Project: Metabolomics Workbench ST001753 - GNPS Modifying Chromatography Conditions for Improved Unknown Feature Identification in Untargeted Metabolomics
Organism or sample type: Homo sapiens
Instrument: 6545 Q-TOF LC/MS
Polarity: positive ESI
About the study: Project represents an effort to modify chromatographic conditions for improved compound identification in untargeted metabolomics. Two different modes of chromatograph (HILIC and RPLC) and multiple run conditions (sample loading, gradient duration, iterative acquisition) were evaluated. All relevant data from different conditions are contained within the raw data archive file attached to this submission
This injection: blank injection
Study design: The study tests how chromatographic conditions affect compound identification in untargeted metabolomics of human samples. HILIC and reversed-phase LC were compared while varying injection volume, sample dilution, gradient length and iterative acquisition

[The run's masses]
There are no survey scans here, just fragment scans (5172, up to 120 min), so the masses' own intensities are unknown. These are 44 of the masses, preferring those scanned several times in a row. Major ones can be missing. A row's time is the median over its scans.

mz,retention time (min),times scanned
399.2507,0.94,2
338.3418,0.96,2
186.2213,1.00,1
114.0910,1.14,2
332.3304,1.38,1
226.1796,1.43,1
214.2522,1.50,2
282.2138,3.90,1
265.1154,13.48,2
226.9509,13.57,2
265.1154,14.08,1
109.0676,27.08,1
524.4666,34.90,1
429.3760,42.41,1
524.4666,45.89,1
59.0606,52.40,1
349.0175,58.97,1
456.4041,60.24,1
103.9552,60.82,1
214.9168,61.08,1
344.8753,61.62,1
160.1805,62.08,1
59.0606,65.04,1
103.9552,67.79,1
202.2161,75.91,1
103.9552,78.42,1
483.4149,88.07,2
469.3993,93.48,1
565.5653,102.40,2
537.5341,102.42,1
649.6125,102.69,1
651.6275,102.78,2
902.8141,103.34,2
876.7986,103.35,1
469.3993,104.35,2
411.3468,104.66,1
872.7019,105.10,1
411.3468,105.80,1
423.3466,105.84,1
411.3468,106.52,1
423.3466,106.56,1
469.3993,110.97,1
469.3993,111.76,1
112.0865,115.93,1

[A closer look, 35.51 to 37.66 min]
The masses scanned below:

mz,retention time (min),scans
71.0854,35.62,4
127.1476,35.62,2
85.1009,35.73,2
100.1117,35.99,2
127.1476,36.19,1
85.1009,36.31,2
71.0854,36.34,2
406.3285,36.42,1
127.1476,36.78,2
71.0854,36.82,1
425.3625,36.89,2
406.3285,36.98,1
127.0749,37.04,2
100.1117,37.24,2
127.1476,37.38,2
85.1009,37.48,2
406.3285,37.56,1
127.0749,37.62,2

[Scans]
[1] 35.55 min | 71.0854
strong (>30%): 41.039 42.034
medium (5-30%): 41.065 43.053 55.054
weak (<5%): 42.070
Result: Ion formula C5H11+; adduct and structure open. Estimated probability 0.99.
Assigned peaks: 55.054 C4H7+; 43.053 C3H7+; 41.039 C3H5+

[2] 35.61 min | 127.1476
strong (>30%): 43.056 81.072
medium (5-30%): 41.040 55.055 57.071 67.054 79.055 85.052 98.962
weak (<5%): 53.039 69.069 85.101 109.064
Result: Ion formula C9H19+; adduct and structure open. Much of the strong signal is not assigned to this ion.

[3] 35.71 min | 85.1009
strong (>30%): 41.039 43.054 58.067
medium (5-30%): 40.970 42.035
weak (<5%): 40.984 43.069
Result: Ion formula C6H13+; adduct and structure open. A better scan would help confirm this. Estimated probability 0.98.
Assigned peaks: 43.054 C3H7+; 41.039 C3H5+

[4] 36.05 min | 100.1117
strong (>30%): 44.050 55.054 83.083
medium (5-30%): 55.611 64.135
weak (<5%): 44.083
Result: Likely formula C6H13N ([M+H]+, ion C6H14N+). Estimated probability 0.97.
Assigned peaks: 55.054 C4H7+; 44.050 C2H6N+
Possible structures for C6H13N [M+H]+ (probability): CC1CCCCN1, p=6%; Hexamethyleneimine, C1CCCNCC1, p=4%; 4-Methylpiperidine, CC1CCNCC1, p=3%; not listed, p=87%

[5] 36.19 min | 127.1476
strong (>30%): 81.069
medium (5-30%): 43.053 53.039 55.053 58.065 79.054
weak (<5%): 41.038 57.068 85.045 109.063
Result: Ion formula C9H19+; adduct and structure open. Much of the strong signal is not assigned to this ion.

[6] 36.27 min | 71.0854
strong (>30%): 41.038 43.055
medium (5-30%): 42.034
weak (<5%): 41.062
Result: Ion formula C5H11+; adduct and structure open. Estimated probability 0.99.
Assigned peaks: 43.055 C3H7+; 41.038 C3H5+

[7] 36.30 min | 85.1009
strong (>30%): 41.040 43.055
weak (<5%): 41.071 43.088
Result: Ion formula C6H13+; adduct and structure open. Estimated probability 0.92.
Assigned peaks: 41.040 C3H5+

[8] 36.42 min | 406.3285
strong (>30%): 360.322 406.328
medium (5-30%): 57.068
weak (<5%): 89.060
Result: Precursor loses CH2O2 to 360.322. Formula candidates: C20H44N3O5+ 0.19. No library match.

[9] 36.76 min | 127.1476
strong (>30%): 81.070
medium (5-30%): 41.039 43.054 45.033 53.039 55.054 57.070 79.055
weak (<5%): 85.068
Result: Ion formula C9H19+; adduct and structure open. Much of the strong signal is not assigned to this ion.

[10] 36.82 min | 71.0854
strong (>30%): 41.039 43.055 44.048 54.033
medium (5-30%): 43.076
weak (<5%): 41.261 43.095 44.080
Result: Ion formula C5H11+; adduct and structure open. Estimated probability 0.99.
Assigned peaks: 43.055 C3H7+; 41.039 C3H5+

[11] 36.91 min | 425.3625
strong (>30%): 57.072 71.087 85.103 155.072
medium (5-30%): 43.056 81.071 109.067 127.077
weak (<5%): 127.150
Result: Best ion formula, uncertain: C26H49O4+. The call may need more than this one scan. Much of the strong signal is not assigned to this ion.

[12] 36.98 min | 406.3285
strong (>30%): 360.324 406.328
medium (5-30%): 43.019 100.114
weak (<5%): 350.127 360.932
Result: Precursor loses CH2O2 to 360.324. Fragments with one fitting formula: 43.019 C2H3O+. Formula candidates: C20H44N3O5+ 0.19. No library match.

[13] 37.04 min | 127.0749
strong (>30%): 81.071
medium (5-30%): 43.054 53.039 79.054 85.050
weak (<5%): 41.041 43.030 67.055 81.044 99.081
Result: Best ion formula, uncertain: C7H11O2+. The call may need more than this one scan.

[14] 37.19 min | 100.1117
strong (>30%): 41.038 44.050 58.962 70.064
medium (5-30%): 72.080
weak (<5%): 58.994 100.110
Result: Likely formula C6H13N ([M+H]+, ion C6H14N+). Estimated probability 0.85.
Assigned peaks: 72.080 C4H10N+; 44.050 C2H6N+; 41.038 C3H5+

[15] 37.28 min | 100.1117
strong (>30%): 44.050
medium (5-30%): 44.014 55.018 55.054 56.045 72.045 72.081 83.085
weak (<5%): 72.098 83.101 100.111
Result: Likely formula C6H13N ([M+H]+, ion C6H14N+). Estimated probability 0.85.
Assigned peaks: 100.111 precursor; 83.085 C6H11+; 72.081 C4H10N+; 55.054 C4H7+; 44.050 C2H6N+

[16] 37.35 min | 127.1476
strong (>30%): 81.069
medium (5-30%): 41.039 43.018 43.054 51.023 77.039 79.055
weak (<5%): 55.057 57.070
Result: Ion formula C9H19+; adduct and structure open. Much of the strong signal is not assigned to this ion.

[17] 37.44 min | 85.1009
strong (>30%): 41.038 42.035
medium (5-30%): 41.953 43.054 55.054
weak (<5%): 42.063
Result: Ion formula C6H13+; adduct and structure open. Much of the strong signal is not assigned to this ion.

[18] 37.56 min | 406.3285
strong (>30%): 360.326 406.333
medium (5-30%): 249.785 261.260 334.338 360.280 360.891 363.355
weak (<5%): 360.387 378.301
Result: Formula candidates: C25H44NO3+ 0.26. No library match.

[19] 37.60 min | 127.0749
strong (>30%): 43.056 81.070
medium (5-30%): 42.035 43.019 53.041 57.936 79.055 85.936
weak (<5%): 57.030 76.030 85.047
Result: Best ion formula, uncertain: C7H11O2+. The call may need more than this one scan. Estimated probability 0.81.
Assigned peaks: 81.070 C6H9+; 43.019 C2H3O+

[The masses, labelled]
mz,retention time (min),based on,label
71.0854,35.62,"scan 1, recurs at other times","C5H11+ (perhaps background, or a peak's tail)"
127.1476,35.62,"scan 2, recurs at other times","probably C9H19+ (the spectrum may be mixed) (perhaps background, or a peak's tail)"
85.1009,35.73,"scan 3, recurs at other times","probably C6H13+ (perhaps background, or a peak's tail)"
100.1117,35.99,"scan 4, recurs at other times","probably C6H13N [M+H]+ (perhaps background, or a peak's tail)"
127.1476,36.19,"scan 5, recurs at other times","probably C9H19+ (the spectrum may be mixed) (perhaps background, or a peak's tail)"
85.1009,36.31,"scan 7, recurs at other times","C6H13+ (perhaps background, or a peak's tail)"
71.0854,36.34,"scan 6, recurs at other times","C5H11+ (perhaps background, or a peak's tail)"
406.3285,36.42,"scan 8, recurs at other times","unlabelled (perhaps background, or a peak's tail)"
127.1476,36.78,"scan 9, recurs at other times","probably C9H19+ (the spectrum may be mixed) (perhaps background, or a peak's tail)"
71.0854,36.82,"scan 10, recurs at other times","C5H11+ (perhaps background, or a peak's tail)"
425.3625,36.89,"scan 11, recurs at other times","tentatively C26H49O4+ (the spectrum may be mixed) (perhaps background, or a peak's tail)"
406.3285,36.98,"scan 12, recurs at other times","unlabelled (perhaps background, or a peak's tail)"
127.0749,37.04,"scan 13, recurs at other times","tentatively C7H11O2+ (perhaps background, or a peak's tail)"
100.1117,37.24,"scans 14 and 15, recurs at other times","probably C6H13N [M+H]+ (perhaps background, or a peak's tail)"
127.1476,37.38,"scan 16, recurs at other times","probably C9H19+ (the spectrum may be mixed) (perhaps background, or a peak's tail)"
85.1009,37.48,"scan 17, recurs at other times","probably C6H13+ (the spectrum may be mixed) (perhaps background, or a peak's tail)"
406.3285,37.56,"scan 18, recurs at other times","unlabelled (perhaps background, or a peak's tail)"
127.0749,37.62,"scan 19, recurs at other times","tentatively C7H11O2+ (perhaps background, or a peak's tail)"